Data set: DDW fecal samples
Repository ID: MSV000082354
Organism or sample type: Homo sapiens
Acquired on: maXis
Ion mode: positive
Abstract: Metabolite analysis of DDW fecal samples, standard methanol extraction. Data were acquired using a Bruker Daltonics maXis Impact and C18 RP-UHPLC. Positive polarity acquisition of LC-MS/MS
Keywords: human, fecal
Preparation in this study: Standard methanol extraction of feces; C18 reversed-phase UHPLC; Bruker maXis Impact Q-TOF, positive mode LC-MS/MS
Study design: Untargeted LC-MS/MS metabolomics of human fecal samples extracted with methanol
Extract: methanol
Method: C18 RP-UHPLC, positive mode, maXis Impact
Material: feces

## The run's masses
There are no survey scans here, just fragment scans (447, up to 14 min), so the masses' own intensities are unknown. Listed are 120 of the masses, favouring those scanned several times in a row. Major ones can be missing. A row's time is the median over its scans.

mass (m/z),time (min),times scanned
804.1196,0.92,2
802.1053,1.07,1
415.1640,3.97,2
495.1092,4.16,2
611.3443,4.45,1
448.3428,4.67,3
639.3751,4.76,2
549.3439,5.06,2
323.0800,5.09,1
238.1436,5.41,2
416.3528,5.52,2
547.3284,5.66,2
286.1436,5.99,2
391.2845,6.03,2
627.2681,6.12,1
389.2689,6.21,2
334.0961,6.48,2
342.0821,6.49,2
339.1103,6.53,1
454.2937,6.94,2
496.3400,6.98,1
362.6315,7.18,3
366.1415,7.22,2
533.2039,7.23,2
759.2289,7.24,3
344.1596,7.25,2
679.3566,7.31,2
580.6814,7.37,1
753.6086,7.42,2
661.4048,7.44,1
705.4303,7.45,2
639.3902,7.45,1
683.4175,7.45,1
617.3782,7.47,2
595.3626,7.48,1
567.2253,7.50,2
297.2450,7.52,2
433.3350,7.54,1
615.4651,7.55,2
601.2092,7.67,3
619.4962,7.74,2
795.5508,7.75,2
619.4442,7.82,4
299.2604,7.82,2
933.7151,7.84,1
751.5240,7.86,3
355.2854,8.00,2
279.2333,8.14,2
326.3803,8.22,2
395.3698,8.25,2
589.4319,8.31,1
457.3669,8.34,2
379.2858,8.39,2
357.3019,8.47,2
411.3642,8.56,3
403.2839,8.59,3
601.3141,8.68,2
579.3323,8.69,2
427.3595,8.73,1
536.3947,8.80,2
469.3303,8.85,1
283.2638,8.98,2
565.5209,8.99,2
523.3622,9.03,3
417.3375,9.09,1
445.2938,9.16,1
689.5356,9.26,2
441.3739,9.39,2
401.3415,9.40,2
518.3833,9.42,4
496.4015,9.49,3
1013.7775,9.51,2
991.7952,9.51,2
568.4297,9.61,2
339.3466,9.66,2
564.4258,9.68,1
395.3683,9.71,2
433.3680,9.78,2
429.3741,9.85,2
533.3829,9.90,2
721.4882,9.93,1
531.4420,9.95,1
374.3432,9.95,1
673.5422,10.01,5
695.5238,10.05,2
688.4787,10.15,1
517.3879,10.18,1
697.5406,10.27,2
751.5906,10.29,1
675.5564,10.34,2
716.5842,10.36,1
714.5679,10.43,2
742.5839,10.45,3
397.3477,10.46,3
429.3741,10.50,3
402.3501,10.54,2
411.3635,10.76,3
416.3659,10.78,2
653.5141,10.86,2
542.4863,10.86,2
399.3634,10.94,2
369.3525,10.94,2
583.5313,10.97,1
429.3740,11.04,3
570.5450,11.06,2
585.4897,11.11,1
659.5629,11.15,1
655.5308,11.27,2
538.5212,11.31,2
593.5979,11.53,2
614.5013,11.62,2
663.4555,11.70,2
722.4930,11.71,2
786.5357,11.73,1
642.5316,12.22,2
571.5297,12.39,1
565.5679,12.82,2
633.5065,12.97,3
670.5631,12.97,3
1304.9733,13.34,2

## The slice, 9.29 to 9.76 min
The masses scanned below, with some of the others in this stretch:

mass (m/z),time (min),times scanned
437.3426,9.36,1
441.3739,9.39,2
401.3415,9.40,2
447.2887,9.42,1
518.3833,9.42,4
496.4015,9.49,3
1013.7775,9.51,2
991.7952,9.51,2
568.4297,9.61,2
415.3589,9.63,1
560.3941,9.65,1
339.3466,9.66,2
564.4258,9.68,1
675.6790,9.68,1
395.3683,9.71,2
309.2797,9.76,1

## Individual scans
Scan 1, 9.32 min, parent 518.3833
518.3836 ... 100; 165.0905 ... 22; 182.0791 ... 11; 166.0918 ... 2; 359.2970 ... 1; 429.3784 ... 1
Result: C29H53NNaO5+; most likely C29H53NO5 as [M+Na]+. No structure assigned. A better scan would help confirm this. (p = 0.93).
Peaks: 518.3836 C29H53NNaO5+ precursor; 359.2970 C24H39O2+; 182.0791 C7H13NNaO3+; 165.0905 C10H13O2+
Structure candidates for C29H53NO5 [M+Na]+, most likely first: CCCCCCC1C(=O)OC1CCCCCCCCCCCC(C)OC(=O)C(CC(C)C)NC=O: 0.15; CCCCCCCCCC(CC1OC(=O)C1CCCCCCCC)OC(=O)C(CC(C)C)NC=O: 0.12; CCCCCCC1C(=O)OC1CC(CCCCCCCCC(C)C)OC(=O)C(CC(C)C)NC=O: 0.11; CCCCCCC(C)CCCC(CC1OC(=O)C1CCCCCC)OC(=O)C(CC(C)C)NC=O: 0.09; not listed: 0.53

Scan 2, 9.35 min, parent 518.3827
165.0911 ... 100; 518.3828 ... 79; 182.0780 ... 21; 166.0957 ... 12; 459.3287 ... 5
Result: C29H53NNaO5+; most likely C29H53NO5 as [M+Na]+. No structure assigned. (p = 0.92). Likely class: Carboxylic acids and derivatives. A better scan would help confirm this.
Peaks: 518.3828 C29H53NNaO5+ precursor; 182.0780 C7H13NNaO3+; 165.0911 C10H13O2+
Structure candidates for C29H53NO5 [M+Na]+, most likely first: CCCCCCC1C(=O)OC1CCCCCCCCCCCC(C)OC(=O)C(CC(C)C)NC=O: 0.15; CCCCCCCCCC(CC1OC(=O)C1CCCCCCCC)OC(=O)C(CC(C)C)NC=O: 0.12; CCCCCCC1C(=O)OC1CC(CCCCCCCCC(C)C)OC(=O)C(CC(C)C)NC=O: 0.11; CCCCCCC(C)CCCC(CC1OC(=O)C1CCCCCC)OC(=O)C(CC(C)C)NC=O: 0.09; not listed: 0.53

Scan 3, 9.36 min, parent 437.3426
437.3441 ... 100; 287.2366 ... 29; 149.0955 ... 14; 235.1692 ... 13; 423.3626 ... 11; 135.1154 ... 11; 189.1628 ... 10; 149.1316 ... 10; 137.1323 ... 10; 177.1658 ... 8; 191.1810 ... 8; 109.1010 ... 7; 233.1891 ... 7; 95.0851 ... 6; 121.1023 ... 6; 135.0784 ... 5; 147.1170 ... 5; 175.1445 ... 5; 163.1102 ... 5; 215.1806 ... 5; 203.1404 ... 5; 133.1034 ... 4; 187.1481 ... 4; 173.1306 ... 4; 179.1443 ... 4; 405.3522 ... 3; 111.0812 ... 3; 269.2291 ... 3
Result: Ion formula C30H45O2+; adduct and structure open. A better scan would help confirm this. (p = 0.97).
Peaks: 437.3441 C30H45O2+ precursor; 287.2366 C20H31O+ (loss of C10H14O); 269.2291 C20H29+ (loss of C10H16O2); 235.1692 C15H23O2+; 233.1891 C16H25O+; 215.1806 C16H23+; 191.1810 C14H23+; 189.1628 C14H21+; 187.1481 C14H19+; 179.1443 C12H19O+; 149.1316 C11H17+; 149.0955 C10H13O+; 147.1170 C11H15+; 137.1323 C10H17+; 121.1023 C9H13+; 111.0812 C7H11O+; 109.1010 C8H13+; 95.0851 C7H11+
Structure candidates for C30H44O2 [M+H]+, most likely first: CC1CCC2(C)CCC3(C)C(=CC(=O)C4C5(C)C=CC(=O)C(C)(C)C5CCC43C)C2C1C (in silico): 0.09; CC1(C)CCC2(C)CCC3(C)C(=CC(=O)C4C5(C)C=CC(=O)C(C)(C)C5CCC43C)C2C1 (in silico): 0.07; not listed: 0.84

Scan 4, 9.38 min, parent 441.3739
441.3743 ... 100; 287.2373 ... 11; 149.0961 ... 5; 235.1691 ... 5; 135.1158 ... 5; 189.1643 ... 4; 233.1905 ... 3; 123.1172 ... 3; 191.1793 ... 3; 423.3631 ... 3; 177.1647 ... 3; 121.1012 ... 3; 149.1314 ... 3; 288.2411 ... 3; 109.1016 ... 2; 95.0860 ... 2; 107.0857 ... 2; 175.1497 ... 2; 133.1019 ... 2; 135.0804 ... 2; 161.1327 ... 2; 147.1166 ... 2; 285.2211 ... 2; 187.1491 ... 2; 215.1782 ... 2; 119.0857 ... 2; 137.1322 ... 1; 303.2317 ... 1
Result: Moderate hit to 11-oxo-alpha-amyrin, CC1CCC2(C)CCC3(C)C(=CC(=O)C4C5(C)CCC(O)C(C)(C)C5CCC43C)C2C1C; C30H48O2 as [M+H]+. The formula is firmer than the structure. Class: Lipids and lipid-like molecules > Prenol lipids.
Peaks: 441.3743 C30H49O2+ precursor; 423.3631 C30H47O+ (loss of H2O); 287.2373 C20H31O+ (loss of C10H18O); 235.1691 C15H23O2+; 233.1905 C16H25O+; 215.1782 C16H23+; 191.1793 C14H23+; 189.1643 C14H21+; 187.1491 C14H19+; 177.1647 C13H21+; 175.1497 C13H19+; 161.1327 C12H17+; 149.1314 C11H17+; 149.0961 C10H13O+; 147.1166 C11H15+; 137.1322 C10H17+; 135.1158 C10H15+; 135.0804 C9H11O+; 133.1019 C10H13+; 123.1172 C9H15+; 121.1012 C9H13+; 119.0857 C9H11+; 109.1016 C8H13+; 107.0857 C8H11+; 95.0860 C7H11+

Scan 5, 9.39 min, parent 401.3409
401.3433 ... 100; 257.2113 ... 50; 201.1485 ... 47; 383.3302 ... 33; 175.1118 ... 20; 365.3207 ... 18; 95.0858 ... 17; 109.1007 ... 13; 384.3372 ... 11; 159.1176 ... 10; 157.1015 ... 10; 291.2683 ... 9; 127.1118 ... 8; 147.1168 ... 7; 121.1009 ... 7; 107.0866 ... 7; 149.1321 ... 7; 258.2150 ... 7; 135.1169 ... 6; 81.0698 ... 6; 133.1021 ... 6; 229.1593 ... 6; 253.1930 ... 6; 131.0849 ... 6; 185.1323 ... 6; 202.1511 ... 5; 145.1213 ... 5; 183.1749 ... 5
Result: C27H45O2+; most likely C27H44O2 as [M+H]+. No structure assigned. (p = 0.84). Likely class: Steroids and steroid derivatives.
Peaks: 401.3433 C27H45O2+ precursor; 383.3302 C27H43O+ (loss of H2O); 365.3207 C27H41+ (loss of 2 H2O); 291.2683 C20H35O+ (loss of C7H10O); 229.1593 C16H21O+ (loss of C11H24O); 185.1323 C14H17+; 183.1749 C12H23O+; 175.1118 C12H15O+; 159.1176 C12H15+; 157.1015 C12H13+; 149.1321 C11H17+; 147.1168 C11H15+; 145.1213 C8H17O2+; 135.1169 C10H15+; 133.1021 C10H13+; 131.0849 C10H11+; 127.1118 C8H15O+; 121.1009 C9H13+; 109.1007 C8H13+; 107.0866 C8H11+; 95.0858 C7H11+; 81.0698 C6H9+
Structure candidates for C27H44O2 [M+H]+, most likely first: 7-Oxocholesterol, CC(C)CCCC(C)C1CCC2C3C(=O)C=C4CC(O)CCC4(C)C3CCC12C: 0.43; 5alpha-Cholestane-3,6-dione, CC(C)CCCC(C)C1CCC2C3CC(=O)C4CC(=O)CCC4(C)C3CCC12C: 0.09; alfacalcidol, C=C1C(=CC=C2CCCC3(C)C2CCC3C(C)CCCC(C)C)CC(O)CC1O: 0.07; CC(C)CCCC(C)C1CCC2C3CC(=O)C4C(=O)CCCC4(C)C3CCC12C: 0.06; cholesta-5,7-dien-3beta,4beta-diol, CC(C)CCCC(C)C1CCC2C3=CC=C4C(O)C(O)CCC4(C)C3CCC21C: 0.05; not listed: 0.30

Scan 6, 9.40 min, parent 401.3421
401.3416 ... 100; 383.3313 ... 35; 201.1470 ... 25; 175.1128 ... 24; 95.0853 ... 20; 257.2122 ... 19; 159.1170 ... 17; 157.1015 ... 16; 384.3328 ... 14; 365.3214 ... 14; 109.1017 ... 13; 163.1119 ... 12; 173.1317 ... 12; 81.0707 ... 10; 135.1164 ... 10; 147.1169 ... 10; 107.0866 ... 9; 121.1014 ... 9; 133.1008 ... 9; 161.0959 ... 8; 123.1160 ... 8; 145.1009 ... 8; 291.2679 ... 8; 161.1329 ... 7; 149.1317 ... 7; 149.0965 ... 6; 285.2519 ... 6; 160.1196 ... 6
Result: [M+H]+ of C27H44O2; best candidate, uncertain: 7-Oxocholesterol, CC(C)CCCC(C)C1CCC2C3C(=O)C=C4CC(O)CCC4(C)C3CCC12C. (p = 0.65). Likely class: Steroids and steroid derivatives.
Peaks: 401.3416 C27H45O2+ precursor; 383.3313 C27H43O+ (loss of H2O); 365.3214 C27H41+ (loss of 2 H2O); 291.2679 C20H35O+ (loss of C7H10O); 175.1128 C12H15O+; 173.1317 C13H17+; 163.1119 C11H15O+; 161.1329 C12H17+; 161.0959 C11H13O+; 159.1170 C12H15+; 157.1015 C12H13+; 149.1317 C11H17+; 149.0965 C10H13O+; 147.1169 C11H15+; 145.1009 C11H13+; 135.1164 C10H15+; 133.1008 C10H13+; 123.1160 C9H15+; 121.1014 C9H13+; 109.1017 C8H13+; 107.0866 C8H11+; 95.0853 C7H11+; 81.0707 C6H9+
Structure candidates for C27H44O2 [M+H]+, most likely first: 7-Oxocholesterol, CC(C)CCCC(C)C1CCC2C3C(=O)C=C4CC(O)CCC4(C)C3CCC12C: 0.65; CC(C)CCCC(C)C1CCC2C3C(=O)C=C4CCCC(O)C4(C)C3CCC12C: 0.09; CC(C)CCCC(C)C1CCC2C3CC=C4CC(O)CCC4(C)C3C(=O)CC12C: 0.05; CCCCCCCCC1CCC2C3C(=O)C=C4CC(O)CCC4(C)C3CCC12C: 0.04; not listed: 0.17

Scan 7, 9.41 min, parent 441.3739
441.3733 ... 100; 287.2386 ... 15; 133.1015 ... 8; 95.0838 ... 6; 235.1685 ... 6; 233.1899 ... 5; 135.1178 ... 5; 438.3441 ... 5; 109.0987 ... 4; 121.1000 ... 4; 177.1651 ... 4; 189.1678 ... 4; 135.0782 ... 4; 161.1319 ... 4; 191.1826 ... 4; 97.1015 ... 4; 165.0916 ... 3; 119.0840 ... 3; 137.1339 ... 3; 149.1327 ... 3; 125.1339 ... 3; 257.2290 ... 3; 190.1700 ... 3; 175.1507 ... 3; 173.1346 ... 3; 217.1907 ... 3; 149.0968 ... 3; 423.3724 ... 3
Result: [M+H]+ of C30H48O2; probably 11-oxo-alpha-amyrin, CC1CCC2(C)CCC3(C)C(=CC(=O)C4C5(C)CCC(O)C(C)(C)C5CCC43C)C2C1C or a near isomer. (p = 0.78). Likely class: Prenol lipids.
Peaks: 441.3733 C30H49O2+ precursor; 287.2386 C20H31O+ (loss of C10H18O); 257.2290 C19H29+ (loss of C11H20O2); 235.1685 C15H23O2+; 233.1899 C16H25O+; 177.1651 C13H21+; 165.0916 C10H13O2+; 161.1319 C12H17+; 149.1327 C11H17+; 149.0968 C10H13O+; 137.1339 C10H17+; 135.1178 C10H15+; 133.1015 C10H13+; 125.1339 C9H17+; 121.1000 C9H13+; 97.1015 C7H13+
Structure candidates for C30H48O2 [M+H]+, most likely first: 11-oxo-alpha-amyrin, CC1CCC2(C)CCC3(C)C(=CC(=O)C4C5(C)CCC(O)C(C)(C)C5CCC43C)C2C1C: 0.40; 11-oxo-beta-amyrin, CC1(C)CCC2(C)CCC3(C)C(=CC(=O)C4C5(C)CCC(O)C(C)(C)C5CCC43C)C2C1: 0.22; not listed: 0.38

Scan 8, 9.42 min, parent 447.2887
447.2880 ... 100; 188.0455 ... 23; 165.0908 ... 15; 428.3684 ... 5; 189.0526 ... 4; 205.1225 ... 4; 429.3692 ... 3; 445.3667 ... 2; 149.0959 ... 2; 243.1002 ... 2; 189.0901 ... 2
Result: Candidate ion formulas, none certain: C23H44O6P+, score 0.27.

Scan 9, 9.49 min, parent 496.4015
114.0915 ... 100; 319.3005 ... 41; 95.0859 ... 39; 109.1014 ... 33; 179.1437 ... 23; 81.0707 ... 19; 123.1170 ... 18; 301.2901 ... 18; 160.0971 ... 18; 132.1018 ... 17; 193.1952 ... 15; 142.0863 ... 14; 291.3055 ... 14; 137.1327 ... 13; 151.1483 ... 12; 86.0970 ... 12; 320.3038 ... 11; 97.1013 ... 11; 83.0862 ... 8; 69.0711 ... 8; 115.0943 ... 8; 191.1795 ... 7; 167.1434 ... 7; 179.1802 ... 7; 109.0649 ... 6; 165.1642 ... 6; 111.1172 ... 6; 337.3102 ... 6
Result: Comes out with scan 1, and together they fit one molecule, C29H53NO5, as [M+Na]+ there and [M+H]+ here. [M+H]+ of Orlistat (C29H53NO5); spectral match. CCCCCCCCCCCC(CC1OC(=O)C1CCCCCC)OC(=O)C(CC(C)C)N=CO Chain isomers are possible.
Peaks: 337.3102 C22H41O2+ (loss of C7H13NO3); 319.3005 C22H39O+ (loss of C7H15NO4); 301.2901 C22H37+ (loss of C7H17NO5); 291.3055 C21H39+; 193.1952 C14H25+; 191.1795 C14H23+; 179.1802 C13H23+; 179.1437 C12H19O+; 167.1434 C11H19O+; 165.1642 C12H21+; 160.0971 C7H14NO3+; 151.1483 C11H19+; 142.0863 C7H12NO2+; 137.1327 C10H17+; 132.1018 C6H14NO2+; 123.1170 C9H15+; 114.0915 C6H12NO+; 111.1172 C8H15+; 109.1014 C8H13+; 109.0649 C7H9O+; 97.1013 C7H13+; 95.0859 C7H11+; 86.0970 C5H12N+; 83.0862 C6H11+; 81.0707 C6H9+; 69.0711 C5H9+

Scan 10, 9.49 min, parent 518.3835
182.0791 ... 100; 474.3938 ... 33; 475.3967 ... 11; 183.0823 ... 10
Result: Appears at about the same time as scan 9, and together they fit one molecule, C29H53NO5, as [M+H]+ there and [M+Na]+ here. Level 2: Orlistat | C29H53NO5 | [M+Na]+ | C(C(CCCCCCCCCCC)OC(=O)C(CC(C)C)N=CO)C1OC(=O)C1CCCCCC Chain, branch and double-bond positions are not determined. Belongs to Organic acids and derivatives > Carboxylic acids and derivatives.
Peaks: 474.3938 C28H53NNaO3+ (loss of CO2); 182.0791 C7H13NNaO3+

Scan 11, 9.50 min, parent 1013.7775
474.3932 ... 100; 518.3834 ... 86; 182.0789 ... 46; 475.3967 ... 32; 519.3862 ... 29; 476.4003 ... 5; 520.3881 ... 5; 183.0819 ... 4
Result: Appears at about the same time as scan 9, and together they fit one molecule, C29H53NO5, as [M+H]+ there and [2M+Na]+ here. [2M+Na]+ of C29H53NO5; probably Orlistat, CCCCCCCCCCCC(CC1OC(=O)C1CCCCCC)OC(=O)C(CC(C)C)NC=O or a near isomer. (p = 0.85). Likely class: Carboxylic acids and derivatives. This ion alone may not settle the call.
Peaks: 182.0789 C7H13NNaO3+

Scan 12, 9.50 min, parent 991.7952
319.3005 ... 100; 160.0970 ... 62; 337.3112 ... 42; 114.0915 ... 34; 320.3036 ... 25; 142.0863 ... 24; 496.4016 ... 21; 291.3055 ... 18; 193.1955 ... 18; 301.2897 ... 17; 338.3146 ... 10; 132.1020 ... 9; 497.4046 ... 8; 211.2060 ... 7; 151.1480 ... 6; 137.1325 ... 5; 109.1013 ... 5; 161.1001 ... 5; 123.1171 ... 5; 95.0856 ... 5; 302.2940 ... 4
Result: Elutes with scan 9, and the two masses fit one molecule, C29H53NO5, as [M+H]+ there and [2M+H]+ here. [2M+H]+ of C29H53NO5; probably Orlistat, CCCCCCCCCCCC(CC1OC(=O)C1CCCCCC)OC(=O)C(CC(C)C)NC=O or a near isomer. (p = 0.77). Likely class: Carboxylic acids and derivatives. This ion alone may not settle the call.
Peaks: 496.4016 C29H54NO5+; 337.3112 C22H41O2+; 319.3005 C22H39O+; 301.2897 C22H37+; 291.3055 C21H39+; 211.2060 C14H27O+; 193.1955 C14H25+; 160.0970 C7H14NO3+; 151.1480 C11H19+; 142.0863 C7H12NO2+; 137.1325 C10H17+; 132.1020 C6H14NO2+; 123.1171 C9H15+; 114.0915 C6H12NO+; 109.1013 C8H13+; 95.0856 C7H11+

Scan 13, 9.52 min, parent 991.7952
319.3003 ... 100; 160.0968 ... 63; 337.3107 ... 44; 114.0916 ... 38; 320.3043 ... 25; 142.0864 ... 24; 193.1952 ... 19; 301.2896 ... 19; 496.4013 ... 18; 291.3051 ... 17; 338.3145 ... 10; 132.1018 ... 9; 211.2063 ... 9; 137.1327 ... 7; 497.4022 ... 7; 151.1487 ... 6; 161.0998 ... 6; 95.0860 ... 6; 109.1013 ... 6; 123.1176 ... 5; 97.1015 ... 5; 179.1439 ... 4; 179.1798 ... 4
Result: Appears at about the same time as scan 9, and together they fit one molecule, C29H53NO5, as [M+H]+ there and [2M+H]+ here. [2M+H]+ of C29H53NO5; probably Orlistat, CCCCCCCCCCCC(CC1OC(=O)C1CCCCCC)OC(=O)C(CC(C)C)NC=O or a near isomer. (p = 0.74). Likely class: Carboxylic acids and derivatives. This ion alone may not settle the call.
Peaks: 496.4013 C29H54NO5+; 337.3107 C22H41O2+; 319.3003 C22H39O+; 301.2896 C22H37+; 291.3051 C21H39+; 211.2063 C14H27O+; 193.1952 C14H25+; 179.1798 C13H23+; 179.1439 C12H19O+; 160.0968 C7H14NO3+; 151.1487 C11H19+; 142.0864 C7H12NO2+; 137.1327 C10H17+; 132.1018 C6H14NO2+; 123.1176 C9H15+; 114.0916 C6H12NO+; 109.1013 C8H13+; 97.1015 C7H13+; 95.0860 C7H11+

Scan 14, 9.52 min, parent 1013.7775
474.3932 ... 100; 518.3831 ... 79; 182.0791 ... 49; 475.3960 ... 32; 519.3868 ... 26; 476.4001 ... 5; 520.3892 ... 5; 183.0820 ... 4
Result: Appears at about the same time as scan 9, and the two masses fit one molecule, C29H53NO5, as [M+H]+ there and [2M+Na]+ here. [2M+Na]+ of C29H53NO5; probably Orlistat, CCCCCCCCCCCC(CC1OC(=O)C1CCCCCC)OC(=O)C(CC(C)C)NC=O or a near isomer. (p = 0.85). Likely class: Carboxylic acids and derivatives. This ion alone may not settle the call.
Peaks: 182.0791 C7H13NNaO3+

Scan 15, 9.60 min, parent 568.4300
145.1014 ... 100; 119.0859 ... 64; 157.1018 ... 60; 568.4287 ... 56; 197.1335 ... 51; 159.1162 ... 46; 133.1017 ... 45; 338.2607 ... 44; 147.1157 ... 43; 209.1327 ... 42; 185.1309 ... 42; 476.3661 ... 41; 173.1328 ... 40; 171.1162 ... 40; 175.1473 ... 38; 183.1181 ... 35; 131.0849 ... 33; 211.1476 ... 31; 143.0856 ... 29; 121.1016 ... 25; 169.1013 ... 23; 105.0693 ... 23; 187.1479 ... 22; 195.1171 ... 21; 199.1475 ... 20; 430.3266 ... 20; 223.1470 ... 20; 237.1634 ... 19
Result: By mass alone: 173.1328 C13H17+, 157.1018 C12H13+, 145.1014 C11H13+, 143.0856 C11H11+, 133.1017 C10H13+, 121.1016 C9H13+, 119.0859 C9H11+.

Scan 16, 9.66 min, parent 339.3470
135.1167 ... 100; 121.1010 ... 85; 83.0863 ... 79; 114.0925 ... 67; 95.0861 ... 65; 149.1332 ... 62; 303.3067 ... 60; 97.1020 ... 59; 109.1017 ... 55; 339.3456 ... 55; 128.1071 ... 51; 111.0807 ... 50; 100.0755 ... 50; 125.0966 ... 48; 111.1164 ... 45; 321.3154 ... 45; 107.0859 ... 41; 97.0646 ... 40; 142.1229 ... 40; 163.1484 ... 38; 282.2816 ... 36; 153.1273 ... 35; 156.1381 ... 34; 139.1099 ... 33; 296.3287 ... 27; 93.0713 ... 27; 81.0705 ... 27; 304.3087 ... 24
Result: By mass alone: 114.0925 C6H12NO+, 111.1164 C8H15+, 109.1017 C8H13+, 107.0859 C8H11+, 97.1020 C7H13+, 95.0861 C7H11+, 93.0713 C7H9+, 83.0863 C6H11+, 81.0705 C6H9+. Candidate ion formulas, none certain: C20H43N4+, score 0.37.

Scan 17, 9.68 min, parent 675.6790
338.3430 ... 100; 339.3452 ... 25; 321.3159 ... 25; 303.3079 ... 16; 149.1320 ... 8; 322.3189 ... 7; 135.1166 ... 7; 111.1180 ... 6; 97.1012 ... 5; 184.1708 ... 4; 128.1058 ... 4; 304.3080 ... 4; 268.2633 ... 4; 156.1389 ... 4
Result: Ion formula C44H87N2O2+; adduct and structure open. (p = 0.99). Likely class: Fatty Acyls.
Peaks: 338.3430 C22H44NO+; 321.3159 C22H41O+; 268.2633 C17H34NO+; 184.1708 C11H22NO+; 156.1389 C9H18NO+; 149.1320 C11H17+; 135.1166 C10H15+; 128.1058 C7H14NO+; 111.1180 C8H15+; 97.1012 C7H13+

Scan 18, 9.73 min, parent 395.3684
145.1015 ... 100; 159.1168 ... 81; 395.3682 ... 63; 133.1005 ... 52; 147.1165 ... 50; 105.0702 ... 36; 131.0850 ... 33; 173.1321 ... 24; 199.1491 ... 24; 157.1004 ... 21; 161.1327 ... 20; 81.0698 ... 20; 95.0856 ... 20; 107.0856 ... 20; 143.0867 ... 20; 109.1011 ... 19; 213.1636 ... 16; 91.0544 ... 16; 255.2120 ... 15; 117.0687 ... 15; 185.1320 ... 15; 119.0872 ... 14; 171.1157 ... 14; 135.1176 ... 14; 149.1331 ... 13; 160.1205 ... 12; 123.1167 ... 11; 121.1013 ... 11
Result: C29H47+; most likely C29H50O2 as [M+H-2H2O]+. No structure assigned. (p = 0.90). Likely class: Steroids and steroid derivatives.
Peaks: 395.3682 C29H47+ precursor; 255.2120 C19H27+ (loss of C10H20); 213.1636 C16H21+ (loss of C13H26); 199.1491 C15H19+ (loss of C14H28); 185.1320 C14H17+; 173.1321 C13H17+; 171.1157 C13H15+; 161.1327 C12H17+; 159.1168 C12H15+; 157.1004 C12H13+; 149.1331 C11H17+; 147.1165 C11H15+; 145.1015 C11H13+; 143.0867 C11H11+; 135.1176 C10H15+; 133.1005 C10H13+; 131.0850 C10H11+; 123.1167 C9H15+; 121.1013 C9H13+; 117.0687 C9H9+; 109.1011 C8H13+; 107.0856 C8H11+; 105.0702 C8H9+; 95.0856 C7H11+; 91.0544 C7H7+; 81.0698 C6H9+

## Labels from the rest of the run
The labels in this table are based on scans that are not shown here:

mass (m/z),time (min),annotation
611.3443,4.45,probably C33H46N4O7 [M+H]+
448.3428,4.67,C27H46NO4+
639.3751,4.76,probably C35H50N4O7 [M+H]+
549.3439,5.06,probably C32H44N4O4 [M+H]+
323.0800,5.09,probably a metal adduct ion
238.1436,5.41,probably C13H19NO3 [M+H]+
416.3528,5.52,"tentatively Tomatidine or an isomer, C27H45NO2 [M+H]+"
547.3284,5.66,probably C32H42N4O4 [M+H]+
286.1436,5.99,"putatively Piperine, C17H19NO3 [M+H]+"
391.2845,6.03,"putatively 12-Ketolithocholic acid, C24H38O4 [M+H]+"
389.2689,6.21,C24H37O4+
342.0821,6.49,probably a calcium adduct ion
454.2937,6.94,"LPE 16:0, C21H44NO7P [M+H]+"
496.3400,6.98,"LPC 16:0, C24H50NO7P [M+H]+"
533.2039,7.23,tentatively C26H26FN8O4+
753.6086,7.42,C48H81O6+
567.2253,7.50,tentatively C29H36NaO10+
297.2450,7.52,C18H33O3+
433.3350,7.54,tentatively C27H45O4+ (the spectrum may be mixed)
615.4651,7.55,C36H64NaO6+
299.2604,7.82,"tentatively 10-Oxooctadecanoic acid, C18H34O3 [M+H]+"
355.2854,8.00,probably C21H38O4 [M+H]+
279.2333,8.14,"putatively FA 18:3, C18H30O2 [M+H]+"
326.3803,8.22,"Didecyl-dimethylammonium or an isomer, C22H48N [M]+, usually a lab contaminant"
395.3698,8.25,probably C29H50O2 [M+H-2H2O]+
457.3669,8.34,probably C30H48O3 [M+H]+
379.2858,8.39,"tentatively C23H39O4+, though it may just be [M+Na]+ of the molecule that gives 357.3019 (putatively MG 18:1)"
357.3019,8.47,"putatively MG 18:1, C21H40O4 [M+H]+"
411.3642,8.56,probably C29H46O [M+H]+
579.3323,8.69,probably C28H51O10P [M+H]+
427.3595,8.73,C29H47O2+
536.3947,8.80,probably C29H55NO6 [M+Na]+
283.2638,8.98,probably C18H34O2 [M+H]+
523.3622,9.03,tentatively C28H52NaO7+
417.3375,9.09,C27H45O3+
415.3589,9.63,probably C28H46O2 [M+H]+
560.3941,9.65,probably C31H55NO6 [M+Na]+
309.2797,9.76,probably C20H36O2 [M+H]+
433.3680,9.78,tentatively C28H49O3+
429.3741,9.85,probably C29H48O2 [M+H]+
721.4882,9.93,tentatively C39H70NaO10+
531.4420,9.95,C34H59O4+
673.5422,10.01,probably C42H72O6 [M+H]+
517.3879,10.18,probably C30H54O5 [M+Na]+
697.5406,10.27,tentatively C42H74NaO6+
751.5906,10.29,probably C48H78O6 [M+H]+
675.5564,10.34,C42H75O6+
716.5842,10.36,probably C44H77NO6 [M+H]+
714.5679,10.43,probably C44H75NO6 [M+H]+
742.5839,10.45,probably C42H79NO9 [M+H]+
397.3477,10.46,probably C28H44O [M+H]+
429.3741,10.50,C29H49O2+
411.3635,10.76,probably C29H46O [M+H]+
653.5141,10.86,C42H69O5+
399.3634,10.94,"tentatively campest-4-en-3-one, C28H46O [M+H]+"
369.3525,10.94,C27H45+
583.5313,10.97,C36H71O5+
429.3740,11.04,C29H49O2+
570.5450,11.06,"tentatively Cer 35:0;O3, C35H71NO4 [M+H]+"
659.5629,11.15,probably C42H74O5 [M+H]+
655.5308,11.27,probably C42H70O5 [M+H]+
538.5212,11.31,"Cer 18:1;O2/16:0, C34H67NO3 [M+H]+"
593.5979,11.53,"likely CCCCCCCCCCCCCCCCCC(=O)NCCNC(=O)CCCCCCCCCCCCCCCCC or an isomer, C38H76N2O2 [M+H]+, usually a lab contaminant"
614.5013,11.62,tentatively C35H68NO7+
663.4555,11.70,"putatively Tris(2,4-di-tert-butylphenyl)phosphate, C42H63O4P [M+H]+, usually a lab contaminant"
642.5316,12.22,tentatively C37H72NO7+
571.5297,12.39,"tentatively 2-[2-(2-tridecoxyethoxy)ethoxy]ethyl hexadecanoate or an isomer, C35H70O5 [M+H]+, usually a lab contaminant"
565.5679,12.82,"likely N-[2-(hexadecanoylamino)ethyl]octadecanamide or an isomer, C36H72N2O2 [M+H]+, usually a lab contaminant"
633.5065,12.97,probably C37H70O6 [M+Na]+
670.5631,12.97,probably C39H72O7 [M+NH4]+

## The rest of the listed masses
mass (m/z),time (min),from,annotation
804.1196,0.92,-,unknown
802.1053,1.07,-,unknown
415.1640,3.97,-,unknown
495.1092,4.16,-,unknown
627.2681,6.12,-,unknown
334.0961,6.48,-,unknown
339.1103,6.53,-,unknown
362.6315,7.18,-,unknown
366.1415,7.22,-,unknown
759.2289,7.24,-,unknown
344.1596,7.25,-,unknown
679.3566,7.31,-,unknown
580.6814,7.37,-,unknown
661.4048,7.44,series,"likely an ethoxylated polymer, one of a series with steps of C2H4O"
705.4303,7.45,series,"likely an ethoxylated polymer, one of a series with steps of C2H4O"
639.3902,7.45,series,"likely an ethoxylated polymer, one of a series with steps of C2H4O"
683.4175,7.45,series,"likely an ethoxylated polymer, one of a series with steps of C2H4O"
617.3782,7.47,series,"likely an ethoxylated polymer, one of a series with steps of C2H4O"
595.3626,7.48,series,"likely an ethoxylated polymer, one of a series with steps of C2H4O"
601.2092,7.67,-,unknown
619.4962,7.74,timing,probably [2M+Na]+ of the molecule that gives 299.2604 (tentatively 10-Oxooctadecanoic acid)
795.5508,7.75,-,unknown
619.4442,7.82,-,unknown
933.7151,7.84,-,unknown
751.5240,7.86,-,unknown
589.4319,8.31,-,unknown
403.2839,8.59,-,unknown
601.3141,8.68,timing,probably [M+Na]+ of the molecule that gives 579.3323 (C28H51O10P)
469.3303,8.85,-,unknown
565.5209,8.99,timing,probably [2M+H]+ of the molecule that gives 283.2638 (C18H34O2)
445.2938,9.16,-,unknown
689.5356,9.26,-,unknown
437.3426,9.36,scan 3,probably C30H45O2+
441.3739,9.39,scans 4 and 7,"likely 11-oxo-alpha-amyrin or an isomer, C30H48O2 [M+H]+"
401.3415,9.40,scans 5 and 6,"tentatively 7-Oxocholesterol, C27H44O2 [M+H]+"
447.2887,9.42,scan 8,unknown
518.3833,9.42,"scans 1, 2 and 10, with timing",probably [M+Na]+ of the molecule that gives 496.4015 (putatively Orlistat or an isomer)
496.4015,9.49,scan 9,"putatively Orlistat or an isomer, C29H53NO5 [M+H]+"
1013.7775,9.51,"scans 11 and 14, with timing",probably [2M+Na]+ of the molecule that gives 496.4015 (putatively Orlistat or an isomer)
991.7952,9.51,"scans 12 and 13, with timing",probably [2M+H]+ of the molecule that gives 496.4015 (putatively Orlistat or an isomer)
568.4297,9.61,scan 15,unknown
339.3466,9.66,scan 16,unknown
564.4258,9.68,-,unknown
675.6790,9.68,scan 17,C44H87N2O2+
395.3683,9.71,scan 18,probably C29H50O2 [M+H-2H2O]+
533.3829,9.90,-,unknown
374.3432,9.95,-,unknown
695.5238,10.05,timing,probably [M+Na]+ of the molecule that gives 673.5422 (C42H72O6)
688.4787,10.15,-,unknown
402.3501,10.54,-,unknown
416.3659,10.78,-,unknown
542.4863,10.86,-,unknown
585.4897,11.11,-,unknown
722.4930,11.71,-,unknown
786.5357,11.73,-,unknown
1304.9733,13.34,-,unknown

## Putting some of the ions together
- At 7.82 min, 2 masses probably come from one molecule, tentatively 10-Oxooctadecanoic acid (C18H34O3): 299.2604 [M+H]+ and 619.4962 [2M+Na]+.
- At 8.69 min, 2 masses probably come from one molecule, C28H51O10P: 579.3323 [M+H]+ and 601.3141 [M+Na]+.
- At 8.98 min, 2 masses probably come from one molecule, C18H34O2: 283.2638 [M+H]+ and 565.5209 [2M+H]+.
- At 9.49 min, 4 masses probably come from one molecule, putatively Orlistat or an isomer (C29H53NO5): 496.4015 [M+H]+, 518.3833 [M+Na]+, 991.7952 [2M+H]+ and 1013.7775 [2M+Na]+.
- At 10.01 min, 2 masses probably come from one molecule, C42H72O6: 673.5422 [M+H]+ and 695.5238 [M+Na]+.